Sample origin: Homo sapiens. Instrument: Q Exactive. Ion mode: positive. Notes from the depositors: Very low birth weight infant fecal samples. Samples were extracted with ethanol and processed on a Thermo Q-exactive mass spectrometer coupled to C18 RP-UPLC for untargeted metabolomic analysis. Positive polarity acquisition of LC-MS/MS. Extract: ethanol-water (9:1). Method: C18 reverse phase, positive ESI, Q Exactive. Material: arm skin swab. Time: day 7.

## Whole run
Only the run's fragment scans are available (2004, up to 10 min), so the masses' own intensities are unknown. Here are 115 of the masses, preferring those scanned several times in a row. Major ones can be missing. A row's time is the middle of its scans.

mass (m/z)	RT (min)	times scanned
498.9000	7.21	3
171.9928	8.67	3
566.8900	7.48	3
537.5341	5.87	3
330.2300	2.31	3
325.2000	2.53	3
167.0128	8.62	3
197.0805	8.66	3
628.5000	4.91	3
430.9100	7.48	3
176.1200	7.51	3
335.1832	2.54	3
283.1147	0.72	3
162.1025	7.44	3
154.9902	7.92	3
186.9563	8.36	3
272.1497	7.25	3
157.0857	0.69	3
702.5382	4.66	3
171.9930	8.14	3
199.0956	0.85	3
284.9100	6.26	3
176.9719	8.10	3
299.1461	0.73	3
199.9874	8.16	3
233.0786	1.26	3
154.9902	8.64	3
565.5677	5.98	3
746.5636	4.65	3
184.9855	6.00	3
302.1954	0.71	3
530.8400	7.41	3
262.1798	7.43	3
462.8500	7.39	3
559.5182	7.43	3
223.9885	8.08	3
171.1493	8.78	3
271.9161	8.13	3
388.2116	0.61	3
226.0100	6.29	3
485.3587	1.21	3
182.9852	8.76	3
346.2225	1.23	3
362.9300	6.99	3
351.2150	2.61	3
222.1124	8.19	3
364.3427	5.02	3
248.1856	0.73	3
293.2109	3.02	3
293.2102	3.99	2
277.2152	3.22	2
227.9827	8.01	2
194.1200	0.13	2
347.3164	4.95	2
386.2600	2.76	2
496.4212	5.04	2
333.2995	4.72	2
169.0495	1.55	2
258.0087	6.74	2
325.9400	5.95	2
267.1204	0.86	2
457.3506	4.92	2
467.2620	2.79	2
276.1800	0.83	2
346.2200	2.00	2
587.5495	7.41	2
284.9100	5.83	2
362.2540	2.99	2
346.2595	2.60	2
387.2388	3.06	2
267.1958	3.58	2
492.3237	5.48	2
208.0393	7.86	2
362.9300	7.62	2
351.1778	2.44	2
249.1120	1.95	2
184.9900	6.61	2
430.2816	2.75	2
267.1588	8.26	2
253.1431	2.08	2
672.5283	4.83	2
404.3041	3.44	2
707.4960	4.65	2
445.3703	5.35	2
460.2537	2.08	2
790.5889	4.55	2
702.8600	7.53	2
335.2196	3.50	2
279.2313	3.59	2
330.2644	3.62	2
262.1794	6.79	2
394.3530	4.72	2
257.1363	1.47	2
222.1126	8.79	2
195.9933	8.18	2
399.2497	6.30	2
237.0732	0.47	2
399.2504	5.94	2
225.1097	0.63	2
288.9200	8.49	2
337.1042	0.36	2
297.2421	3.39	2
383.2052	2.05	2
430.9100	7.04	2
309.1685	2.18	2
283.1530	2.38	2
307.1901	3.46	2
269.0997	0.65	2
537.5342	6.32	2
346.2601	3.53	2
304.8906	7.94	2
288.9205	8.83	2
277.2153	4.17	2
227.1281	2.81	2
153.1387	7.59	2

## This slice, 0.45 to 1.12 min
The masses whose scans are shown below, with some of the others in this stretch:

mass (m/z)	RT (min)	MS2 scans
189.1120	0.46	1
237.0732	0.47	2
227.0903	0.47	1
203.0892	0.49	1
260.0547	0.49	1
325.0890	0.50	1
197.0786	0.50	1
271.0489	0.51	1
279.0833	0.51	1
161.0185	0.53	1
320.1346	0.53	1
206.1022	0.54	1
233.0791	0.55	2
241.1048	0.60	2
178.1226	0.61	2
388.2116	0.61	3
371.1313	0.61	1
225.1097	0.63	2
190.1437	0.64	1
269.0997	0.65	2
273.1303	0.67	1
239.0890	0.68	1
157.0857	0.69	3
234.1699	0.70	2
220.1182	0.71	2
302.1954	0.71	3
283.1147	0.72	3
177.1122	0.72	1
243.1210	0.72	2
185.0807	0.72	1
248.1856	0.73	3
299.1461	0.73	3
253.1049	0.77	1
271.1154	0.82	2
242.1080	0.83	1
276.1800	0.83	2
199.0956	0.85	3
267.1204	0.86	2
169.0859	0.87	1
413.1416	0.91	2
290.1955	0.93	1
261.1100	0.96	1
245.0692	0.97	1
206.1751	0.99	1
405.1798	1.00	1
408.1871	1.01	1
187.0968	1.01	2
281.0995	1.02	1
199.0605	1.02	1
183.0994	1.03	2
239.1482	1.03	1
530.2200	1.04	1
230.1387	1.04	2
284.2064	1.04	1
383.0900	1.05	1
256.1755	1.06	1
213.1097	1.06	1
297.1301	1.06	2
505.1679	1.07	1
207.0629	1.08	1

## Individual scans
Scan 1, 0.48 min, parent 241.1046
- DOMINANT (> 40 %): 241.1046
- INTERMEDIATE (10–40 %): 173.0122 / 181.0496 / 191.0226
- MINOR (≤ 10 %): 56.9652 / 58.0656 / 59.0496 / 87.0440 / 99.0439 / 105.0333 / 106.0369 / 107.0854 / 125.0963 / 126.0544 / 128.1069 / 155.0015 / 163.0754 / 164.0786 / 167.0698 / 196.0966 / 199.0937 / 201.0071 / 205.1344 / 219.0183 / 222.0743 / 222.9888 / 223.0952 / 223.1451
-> Best ion formula, uncertain: C10H18NaO5+. This ion alone may not settle the call.

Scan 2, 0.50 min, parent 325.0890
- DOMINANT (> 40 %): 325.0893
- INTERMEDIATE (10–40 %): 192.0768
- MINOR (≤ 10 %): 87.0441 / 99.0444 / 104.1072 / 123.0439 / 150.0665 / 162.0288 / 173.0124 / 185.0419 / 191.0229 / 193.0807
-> C13H18NaO8+; most likely C13H18O8 as [M+Na]+. No structure assigned. Estimated probability 0.83.
Candidates for C13H18O8 [M+Na]+, with the chance of each: salirepin, OCc1cc(O)ccc1OC1OC(CO)C(O)C(O)C1O (11%); Methoxybenzenediol + O-Hex, COc1cc(O)ccc1OC1OC(CO)C(O)C(O)C1O (10%); Tachioside, COc1cc(OC2OC(CO)C(O)C(O)C2O)ccc1O (5%); COc1cc(O)cc(OC2OC(CO)C(O)C(O)C2O)c1 (4%); none of these (70%)
Peak assignments: 325.0893 = C13H18NaO8+ (precursor); 185.0419 = C6H10NaO5+; 162.0288 = C7H7NaO3+•; 123.0439 = C7H7O2+; 99.0444 = C5H7O2+

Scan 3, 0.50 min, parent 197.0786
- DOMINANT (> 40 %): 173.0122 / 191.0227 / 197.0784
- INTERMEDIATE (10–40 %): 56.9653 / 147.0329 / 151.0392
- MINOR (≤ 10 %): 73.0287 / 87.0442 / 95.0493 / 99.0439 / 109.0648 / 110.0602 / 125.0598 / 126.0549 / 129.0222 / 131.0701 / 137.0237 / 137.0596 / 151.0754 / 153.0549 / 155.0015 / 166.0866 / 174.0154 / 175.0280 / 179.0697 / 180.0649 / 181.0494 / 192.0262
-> Best ion formula, uncertain: C8H14NaO4+. This scan alone may not settle the call. Some main peaks are unassigned, so the spectrum may be mixed.

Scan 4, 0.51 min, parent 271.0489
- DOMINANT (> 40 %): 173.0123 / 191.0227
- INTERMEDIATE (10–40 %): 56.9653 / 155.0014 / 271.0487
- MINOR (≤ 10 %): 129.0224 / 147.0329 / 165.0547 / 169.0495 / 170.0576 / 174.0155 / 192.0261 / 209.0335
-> Reads as metal adduct ion. Estimated probability 0.67.

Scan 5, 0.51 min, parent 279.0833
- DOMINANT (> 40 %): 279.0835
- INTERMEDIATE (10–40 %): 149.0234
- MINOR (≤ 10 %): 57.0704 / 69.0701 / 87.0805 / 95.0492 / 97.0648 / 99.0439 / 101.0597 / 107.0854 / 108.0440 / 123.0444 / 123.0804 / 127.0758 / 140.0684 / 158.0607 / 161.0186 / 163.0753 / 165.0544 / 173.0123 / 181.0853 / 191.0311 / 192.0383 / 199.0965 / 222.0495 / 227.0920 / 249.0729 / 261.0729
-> C12H16NaO6+; most likely C12H16O6 as [M+Na]+. No structure assigned. Estimated probability 0.89.
Peak assignments: 279.0835 = C12H16NaO6+ (precursor); 261.0729 = C12H14NaO5+ loss of H2O; 249.0729 = C11H14NaO5+ loss of CH2O; 227.0920 = C11H15O5+ loss of CHNaO; 222.0495 = C9H11NaO5+•; 199.0965 = C10H15O4+ loss of C2HNaO2; 192.0383 = C8H9NaO4+•; 191.0311 = C8H8NaO4+ loss of C4H8O2; 181.0853 = C10H13O3+ loss of C2H3NaO3; 165.0544 = C9H9O3+; 163.0753 = C10H11O2+; 149.0234 = C8H5O3+; 127.0758 = C7H11O2+; 123.0804 = C8H11O+; 123.0444 = C7H7O2+; 107.0854 = C8H11+; 101.0597 = C5H9O2+; 99.0439 = C5H7O2+; 97.0648 = C6H9O+; 95.0492 = C6H7O+; 87.0805 = C5H11O+; 69.0701 = C5H9+; 57.0704 = C4H9+

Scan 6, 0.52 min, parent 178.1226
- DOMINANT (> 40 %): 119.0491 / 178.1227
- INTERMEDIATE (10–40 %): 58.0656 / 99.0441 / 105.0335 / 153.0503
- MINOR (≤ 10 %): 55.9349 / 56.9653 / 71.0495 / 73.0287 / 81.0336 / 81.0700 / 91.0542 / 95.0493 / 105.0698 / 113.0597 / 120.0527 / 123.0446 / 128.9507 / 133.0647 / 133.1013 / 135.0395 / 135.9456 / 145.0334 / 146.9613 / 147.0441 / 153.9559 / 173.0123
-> [M]+ of C11H16NO, probably trimethyl(phenacyl)azanium, C[N+](C)(C)CC(=O)c1ccccc1. Estimated probability 0.72.
Candidates for C11H16NO [M]+, with the chance of each: trimethyl(phenacyl)azanium, C[N+](C)(C)CC(=O)c1ccccc1 (72%); none of these (28%)
Peak assignments: 178.1227 = C11H16NO+ (precursor); 133.1013 = C10H13+ loss of CH3NO; 133.0647 = C9H9O+ loss of C2H7N; 119.0491 = C8H7O+ loss of C3H9N; 105.0698 = C8H9+ loss of C3H7NO; 105.0335 = C7H5O+ benzoyl; 95.0493 = C6H7O+ loss of C5H9N; 91.0542 = C7H7+ loss of C4H9NO; 81.0700 = C6H9+ loss of C5H7NO; 81.0336 = C5H5O+ loss of C6H11N; 71.0495 = C4H7O+; 58.0656 = C3H8N+ dimethyliminium

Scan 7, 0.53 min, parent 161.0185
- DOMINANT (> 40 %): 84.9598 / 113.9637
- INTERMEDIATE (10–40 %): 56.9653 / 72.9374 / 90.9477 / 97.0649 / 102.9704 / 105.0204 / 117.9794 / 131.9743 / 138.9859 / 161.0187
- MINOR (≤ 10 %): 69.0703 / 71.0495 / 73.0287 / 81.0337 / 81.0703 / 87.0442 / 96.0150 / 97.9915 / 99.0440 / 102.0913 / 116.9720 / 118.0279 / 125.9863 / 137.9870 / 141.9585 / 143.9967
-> No annotation.

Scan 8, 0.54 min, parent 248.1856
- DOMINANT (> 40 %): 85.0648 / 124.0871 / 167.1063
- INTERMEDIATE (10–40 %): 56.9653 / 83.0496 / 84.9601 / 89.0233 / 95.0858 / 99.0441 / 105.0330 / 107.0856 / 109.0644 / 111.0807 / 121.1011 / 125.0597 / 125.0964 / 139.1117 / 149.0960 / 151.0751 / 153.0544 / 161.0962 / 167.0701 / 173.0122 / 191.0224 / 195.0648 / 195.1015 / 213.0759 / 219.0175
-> Best ion formula, uncertain: C12H26NO4+. Estimated probability 0.57.
Peak assignments: 167.1063 = C10H15O2+; 149.0960 = C10H13O+; 139.1117 = C9H15O+; 125.0964 = C8H13O+; 125.0597 = C7H9O2+; 111.0807 = C7H11O+; 109.0644 = C7H9O+; 107.0856 = C8H11+; 105.0330 = C7H5O+; 99.0441 = C5H7O2+; 95.0858 = C7H11+; 89.0233 = C3H5O3+; 85.0648 = C5H9O+; 83.0496 = C5H7O+

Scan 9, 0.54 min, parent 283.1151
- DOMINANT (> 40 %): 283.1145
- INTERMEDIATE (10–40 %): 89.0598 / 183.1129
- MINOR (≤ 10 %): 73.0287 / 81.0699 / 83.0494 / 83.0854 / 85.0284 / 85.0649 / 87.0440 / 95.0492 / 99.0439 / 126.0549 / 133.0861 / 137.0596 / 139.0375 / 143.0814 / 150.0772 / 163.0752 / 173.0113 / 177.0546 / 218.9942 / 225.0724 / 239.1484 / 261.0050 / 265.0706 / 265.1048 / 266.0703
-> Best ion formula, uncertain: C12H20NaO6+. This scan alone may not settle the call.

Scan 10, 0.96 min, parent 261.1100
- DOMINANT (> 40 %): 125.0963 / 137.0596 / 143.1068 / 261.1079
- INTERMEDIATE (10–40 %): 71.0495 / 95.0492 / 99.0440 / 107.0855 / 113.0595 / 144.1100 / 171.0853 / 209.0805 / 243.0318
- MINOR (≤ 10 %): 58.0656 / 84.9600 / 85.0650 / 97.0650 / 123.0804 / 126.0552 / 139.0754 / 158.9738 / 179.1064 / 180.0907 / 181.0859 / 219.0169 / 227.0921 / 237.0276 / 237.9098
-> Best ion formula, uncertain: C13H18NaO4+. Estimated probability 0.59.
Candidates for C13H18O4 [M+Na]+, with the chance of each: propyl dihydroferulate, CCCOC(=O)CCc1ccc(O)c(OC)c1 (13%); 5-hydroxy-1-(4-hydroxy-3-methoxyphenyl)hexan-3-one, COc1cc(CCC(=O)CC(C)O)ccc1O (5%); 6-(4-hydroxy-3-methoxyphenyl)hexanoic acid, COc1cc(CCCCCC(=O)O)ccc1O (4%); none of these (78%)
Peak assignments: 261.1079 = C13H18NaO4+ (precursor); 209.0805 = C11H13O4+ loss of C2H5Na; 181.0859 = C10H13O3+ loss of C3H5NaO; 179.1064 = C11H15O2+ loss of C2H3NaO2; 143.1068 = C8H15O2+; 139.0754 = C8H11O2+; 137.0596 = C8H9O2+; 125.0963 = C8H13O+; 123.0804 = C8H11O+; 113.0595 = C6H9O2+; 107.0855 = C8H11+; 99.0440 = C5H7O2+; 97.0650 = C6H9O+; 95.0492 = C6H7O+; 85.0650 = C5H9O+; 71.0495 = C4H7O+

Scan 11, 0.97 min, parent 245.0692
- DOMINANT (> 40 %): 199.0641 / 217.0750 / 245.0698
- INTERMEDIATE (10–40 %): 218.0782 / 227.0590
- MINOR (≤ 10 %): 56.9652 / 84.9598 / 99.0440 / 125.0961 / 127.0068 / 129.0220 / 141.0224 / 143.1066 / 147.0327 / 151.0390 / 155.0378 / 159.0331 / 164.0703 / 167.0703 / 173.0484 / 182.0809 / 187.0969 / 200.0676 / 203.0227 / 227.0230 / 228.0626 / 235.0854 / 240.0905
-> Reads as metal adduct ion. Estimated probability 0.85.

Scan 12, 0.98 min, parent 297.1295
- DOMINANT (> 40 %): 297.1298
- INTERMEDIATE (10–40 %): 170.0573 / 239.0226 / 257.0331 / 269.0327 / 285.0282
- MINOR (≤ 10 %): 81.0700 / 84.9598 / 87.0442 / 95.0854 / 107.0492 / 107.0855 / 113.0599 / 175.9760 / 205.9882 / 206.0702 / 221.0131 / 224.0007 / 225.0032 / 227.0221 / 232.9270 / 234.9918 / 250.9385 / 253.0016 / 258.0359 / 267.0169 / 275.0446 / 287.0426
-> Best ion formula, uncertain: C13H22NaO6+. This ion alone may not settle the call.

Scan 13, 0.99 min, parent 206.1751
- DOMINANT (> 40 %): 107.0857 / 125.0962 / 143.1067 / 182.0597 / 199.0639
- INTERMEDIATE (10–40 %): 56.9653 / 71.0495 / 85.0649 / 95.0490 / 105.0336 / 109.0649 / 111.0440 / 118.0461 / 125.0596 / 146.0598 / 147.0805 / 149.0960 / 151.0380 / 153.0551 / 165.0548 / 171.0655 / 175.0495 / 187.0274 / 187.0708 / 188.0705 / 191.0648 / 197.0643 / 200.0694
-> C10H24NO3+; most likely C10H20O3 as [M+NH4]+. No structure assigned. Some main peaks are unassigned, so the spectrum may be mixed.

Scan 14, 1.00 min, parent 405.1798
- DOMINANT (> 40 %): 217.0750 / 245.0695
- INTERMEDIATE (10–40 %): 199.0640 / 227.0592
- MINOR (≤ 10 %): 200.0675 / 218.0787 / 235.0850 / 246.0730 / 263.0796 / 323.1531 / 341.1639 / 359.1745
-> Formula candidates: C16H29N4O6S+, score 0.18.

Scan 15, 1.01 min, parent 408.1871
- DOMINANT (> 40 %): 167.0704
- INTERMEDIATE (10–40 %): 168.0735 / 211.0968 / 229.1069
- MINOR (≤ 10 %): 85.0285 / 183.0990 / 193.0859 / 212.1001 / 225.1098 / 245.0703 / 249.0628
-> [M+NH4]+ of C17H26O10; a weak lead is COc1cc(CC(O)CO)cc(OC)c1OC1OC(CO)C(O)C(O)C1O or something close to it. Estimated probability 0.53.
Peak assignments: 229.1069 = C11H17O5+; 211.0968 = C11H15O4+; 193.0859 = C11H13O3+; 167.0704 = C9H11O3+

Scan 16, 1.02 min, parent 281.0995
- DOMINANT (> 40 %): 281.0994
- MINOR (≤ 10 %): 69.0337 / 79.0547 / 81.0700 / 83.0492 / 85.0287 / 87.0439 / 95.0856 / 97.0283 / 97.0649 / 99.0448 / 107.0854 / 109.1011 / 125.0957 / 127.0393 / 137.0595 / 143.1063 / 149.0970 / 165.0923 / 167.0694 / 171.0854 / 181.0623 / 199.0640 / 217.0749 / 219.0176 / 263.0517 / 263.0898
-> C10H13N6O4+; most likely C10H12N6O4 as [M+H]+. No structure assigned. This scan alone may not settle the call. Estimated probability 0.83.
Candidates for C10H12N6O4 [M+H]+, with the chance of each: 3-hydroxy-2-(7H-purin-6-ylcarbamoylamino)butanoic acid, CC(O)C(NC(=O)Nc1ncnc2nc[nH]c12)C(=O)O (25%); 5-(6-aminopurin-9-yl)-3,4-dihydroxyoxolane-2-carboxamide, NC(=O)C1OC(n2cnc3c(N)ncnc32)C(O)C1O (4%); 3-hydroxy-2-(7H-purin-2-ylcarbamoylamino)butanoic acid, CC(O)C(NC(=O)Nc1ncc2[nH]cnc2n1)C(=O)O (3%); none of these (68%)
Peak assignments: 281.0994 = C10H13N6O4+ (precursor); 263.0898 = C10H11N6O3+ loss of H2O; 127.0393 = C6H7O3+; 99.0448 = C5H7O2+; 97.0649 = C6H9O+; 97.0283 = C5H5O2+; 87.0439 = C4H7O2+; 85.0287 = C4H5O2+; 83.0492 = C5H7O+; 81.0700 = C6H9+; 79.0547 = C6H7+; 69.0337 = C4H5O+

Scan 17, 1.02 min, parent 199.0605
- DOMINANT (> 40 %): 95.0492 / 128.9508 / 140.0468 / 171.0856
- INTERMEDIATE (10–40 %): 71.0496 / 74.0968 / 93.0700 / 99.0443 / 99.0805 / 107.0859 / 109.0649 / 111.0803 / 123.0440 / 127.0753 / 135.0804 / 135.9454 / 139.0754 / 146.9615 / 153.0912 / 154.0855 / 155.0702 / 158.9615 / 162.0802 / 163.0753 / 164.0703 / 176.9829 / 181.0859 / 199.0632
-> [M+H]+ of C9H10O5; a weak lead is Syringic acid, COc1cc(C(=O)O)cc(OC)c1O or something close to it. Estimated probability 0.51. Likely class: Benzene and substituted derivatives.
Candidates for C9H10O5 [M+H]+, with the chance of each: Syringic acid, COc1cc(C(=O)O)cc(OC)c1O (25%); 3-Hydroxy-4,5-dimethoxybenzoic acid, COc1cc(C(=O)O)cc(O)c1OC (16%); none of these (59%)
Peak assignments: 155.0702 = C8H11O3+ loss of CO2; 140.0468 = C7H8O3+•; 127.0753 = C7H11O2+ loss of C2O3; 123.0440 = C7H7O2+ loss of C2H4O3; 111.0803 = C7H11O+ loss of C2O4; 109.0649 = C7H9O+ loss of C2H2O4; 99.0805 = C6H11O+ loss of C3O4; 99.0443 = C5H7O2+; 95.0492 = C6H7O+; 93.0700 = C7H9+; 71.0496 = C4H7O+

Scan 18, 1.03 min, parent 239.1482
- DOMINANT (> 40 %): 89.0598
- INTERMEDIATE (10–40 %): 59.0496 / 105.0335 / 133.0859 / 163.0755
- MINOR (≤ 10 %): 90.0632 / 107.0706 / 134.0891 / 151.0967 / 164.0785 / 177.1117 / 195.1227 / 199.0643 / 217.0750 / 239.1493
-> Likely pentaethylene glycol, OCCOCCOCCOCCOCCO or a close isomer (C10H22O6, [M+H]+). Estimated probability 0.72. Likely class: Organooxygen compounds.
Candidates for C10H22O6 [M+H]+, with the chance of each: pentaethylene glycol, OCCOCCOCCOCCOCCO (45%); none of these (55%)
Peak assignments: 239.1493 = C10H23O6+ (precursor); 133.0859 = C6H13O3+; 105.0335 = C7H5O+; 89.0598 = C4H9O2+; 59.0496 = C3H7O+

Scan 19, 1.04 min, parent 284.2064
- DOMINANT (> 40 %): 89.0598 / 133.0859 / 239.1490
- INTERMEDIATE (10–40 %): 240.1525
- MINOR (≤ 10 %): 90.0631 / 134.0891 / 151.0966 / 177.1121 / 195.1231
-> [M+NH4]+ of C12H26O6; best candidate, uncertain: 3,6,9,12,15-Pentaoxaheptadecan-1-ol, CCOCCOCCOCCOCCOCCO. Estimated probability 0.55. Likely class: Organooxygen compounds.
Candidates for C12H26O6 [M+NH4]+, with the chance of each: 3,6,9,12,15-Pentaoxaheptadecan-1-ol, CCOCCOCCOCCOCCOCCO (55%); none of these (45%)
Peak assignments: 239.1490 = C10H23O6+ loss of C2H7N; 195.1231 = C8H19O5+ loss of C4H11NO; 151.0966 = C6H15O4+; 133.0859 = C6H13O3+; 89.0598 = C4H9O2+

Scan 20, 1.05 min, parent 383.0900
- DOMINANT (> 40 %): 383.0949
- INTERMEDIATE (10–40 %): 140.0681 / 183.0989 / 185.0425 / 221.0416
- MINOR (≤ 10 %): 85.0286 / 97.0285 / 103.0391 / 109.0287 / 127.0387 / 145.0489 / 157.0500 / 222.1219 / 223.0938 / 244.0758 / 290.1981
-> Low-mass fragments fit 103.0391 C4H7O3+, 85.0286 C4H5O2+.

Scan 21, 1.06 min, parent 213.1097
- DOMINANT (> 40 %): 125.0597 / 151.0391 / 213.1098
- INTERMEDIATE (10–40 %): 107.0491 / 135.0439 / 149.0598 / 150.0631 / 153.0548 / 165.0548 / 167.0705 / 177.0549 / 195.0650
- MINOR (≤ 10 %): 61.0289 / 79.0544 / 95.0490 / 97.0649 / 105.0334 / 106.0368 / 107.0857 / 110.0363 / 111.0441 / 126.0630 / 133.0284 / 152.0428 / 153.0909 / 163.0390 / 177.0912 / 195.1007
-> Best ion formula, uncertain: C9H18NaO4+. This spectrum alone may not be enough to confirm it.

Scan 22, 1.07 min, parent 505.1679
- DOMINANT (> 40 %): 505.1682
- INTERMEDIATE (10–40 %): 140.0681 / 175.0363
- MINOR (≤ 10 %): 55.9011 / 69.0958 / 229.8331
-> C23H30NaO11+; most likely C23H30O11 as [M+Na]+. No structure assigned. This scan alone may not settle the call. Estimated probability 0.90.
Peak assignments: 505.1682 = C23H30NaO11+ (precursor); 175.0363 = C8H8NaO3+

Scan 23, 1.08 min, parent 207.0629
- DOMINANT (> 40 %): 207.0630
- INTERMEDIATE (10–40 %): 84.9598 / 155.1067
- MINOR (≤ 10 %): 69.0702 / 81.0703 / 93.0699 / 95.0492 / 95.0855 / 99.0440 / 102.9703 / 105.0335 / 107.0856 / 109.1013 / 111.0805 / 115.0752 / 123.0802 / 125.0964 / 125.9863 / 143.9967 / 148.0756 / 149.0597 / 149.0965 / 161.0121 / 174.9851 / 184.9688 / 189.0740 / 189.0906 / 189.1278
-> The ion is C9H12NaO4+. This ion alone may not settle the call.

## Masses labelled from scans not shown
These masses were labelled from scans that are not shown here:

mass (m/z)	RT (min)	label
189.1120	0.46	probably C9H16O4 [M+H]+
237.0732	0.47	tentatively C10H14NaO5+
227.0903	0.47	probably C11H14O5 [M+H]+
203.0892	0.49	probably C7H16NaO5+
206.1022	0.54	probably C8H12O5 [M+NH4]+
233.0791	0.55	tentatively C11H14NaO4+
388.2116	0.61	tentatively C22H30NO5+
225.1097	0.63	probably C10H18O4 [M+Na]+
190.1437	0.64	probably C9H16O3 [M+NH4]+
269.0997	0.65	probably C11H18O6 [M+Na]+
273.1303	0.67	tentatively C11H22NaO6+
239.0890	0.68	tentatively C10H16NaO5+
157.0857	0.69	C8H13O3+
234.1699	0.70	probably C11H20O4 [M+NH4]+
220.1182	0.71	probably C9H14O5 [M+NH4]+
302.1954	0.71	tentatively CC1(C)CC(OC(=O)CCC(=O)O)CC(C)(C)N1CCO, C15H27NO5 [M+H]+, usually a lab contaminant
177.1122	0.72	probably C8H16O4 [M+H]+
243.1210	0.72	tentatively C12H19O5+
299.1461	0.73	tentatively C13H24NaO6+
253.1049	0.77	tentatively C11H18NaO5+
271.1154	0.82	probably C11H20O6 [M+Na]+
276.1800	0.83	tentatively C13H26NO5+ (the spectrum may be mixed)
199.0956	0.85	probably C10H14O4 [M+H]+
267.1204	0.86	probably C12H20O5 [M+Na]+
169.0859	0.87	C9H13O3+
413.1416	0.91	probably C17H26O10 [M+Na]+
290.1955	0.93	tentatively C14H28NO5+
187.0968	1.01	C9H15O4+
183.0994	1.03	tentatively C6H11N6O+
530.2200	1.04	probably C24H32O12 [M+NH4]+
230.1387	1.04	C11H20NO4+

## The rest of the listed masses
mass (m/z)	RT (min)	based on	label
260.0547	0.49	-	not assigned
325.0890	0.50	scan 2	probably C13H18O8 [M+Na]+
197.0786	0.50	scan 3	tentatively C8H14NaO4+ (the spectrum may be mixed)
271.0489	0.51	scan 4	probably a metal adduct ion
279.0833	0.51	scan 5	probably C12H16O6 [M+Na]+
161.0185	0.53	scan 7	not assigned
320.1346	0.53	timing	probably [M+NH4]+ of the molecule that gives 325.0890 (C13H18O8)
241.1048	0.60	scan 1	tentatively C10H18NaO5+
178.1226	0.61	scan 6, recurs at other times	likely trimethyl(phenacyl)azanium, C11H16NO [M]+ (perhaps background, or a peak's tail)
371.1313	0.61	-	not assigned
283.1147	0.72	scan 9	tentatively C12H20NaO6+
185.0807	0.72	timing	probably [M+H-H2O]+ of the molecule that gives 220.1182 (C9H14O5)
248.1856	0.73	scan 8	tentatively C12H26NO4+
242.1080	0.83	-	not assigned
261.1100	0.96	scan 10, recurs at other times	tentatively C13H18NaO4+ (perhaps background, or a peak's tail)
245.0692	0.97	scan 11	probably a metal adduct ion
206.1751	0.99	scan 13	probably C10H20O3 [M+NH4]+ (the spectrum may be mixed)
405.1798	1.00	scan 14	not assigned
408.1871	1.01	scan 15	tentatively COc1cc(CC(O)CO)cc(OC)c1OC1OC(CO)C(O)C(O)C1O or an isomer, C17H26O10 [M+NH4]+
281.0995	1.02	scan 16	probably C10H12N6O4 [M+H]+
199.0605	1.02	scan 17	tentatively Syringic acid or an isomer, C9H10O5 [M+H]+
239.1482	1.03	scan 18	likely pentaethylene glycol or an isomer, C10H22O6 [M+H]+, usually a lab contaminant
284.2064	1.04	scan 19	tentatively 3,6,9,12,15-Pentaoxaheptadecan-1-ol, C12H26O6 [M+NH4]+, usually a lab contaminant
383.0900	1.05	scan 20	not assigned
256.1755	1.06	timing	probably [M+NH4]+ of the molecule that gives 239.1482 (likely pentaethylene glycol or an isomer), usually a lab contaminant
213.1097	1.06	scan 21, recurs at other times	tentatively C9H18NaO4+ (perhaps background, or a peak's tail)
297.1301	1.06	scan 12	tentatively C13H22NaO6+
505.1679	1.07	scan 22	probably C23H30O11 [M+Na]+
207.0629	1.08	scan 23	probably C9H12NaO4+

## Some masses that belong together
- At 0.50 min, 2 masses probably come from one molecule, C13H18O8: 325.0890 [M+Na]+ and 320.1346 [M+NH4]+.
- At 0.71 min, 2 masses probably come from one molecule, C9H14O5: 220.1182 [M+NH4]+ and 185.0807 [M+H-H2O]+.
- At 1.03 min, 2 masses probably come from one molecule, likely pentaethylene glycol or an isomer (C10H22O6), usually a lab contaminant: 239.1482 [M+H]+ and 256.1755 [M+NH4]+.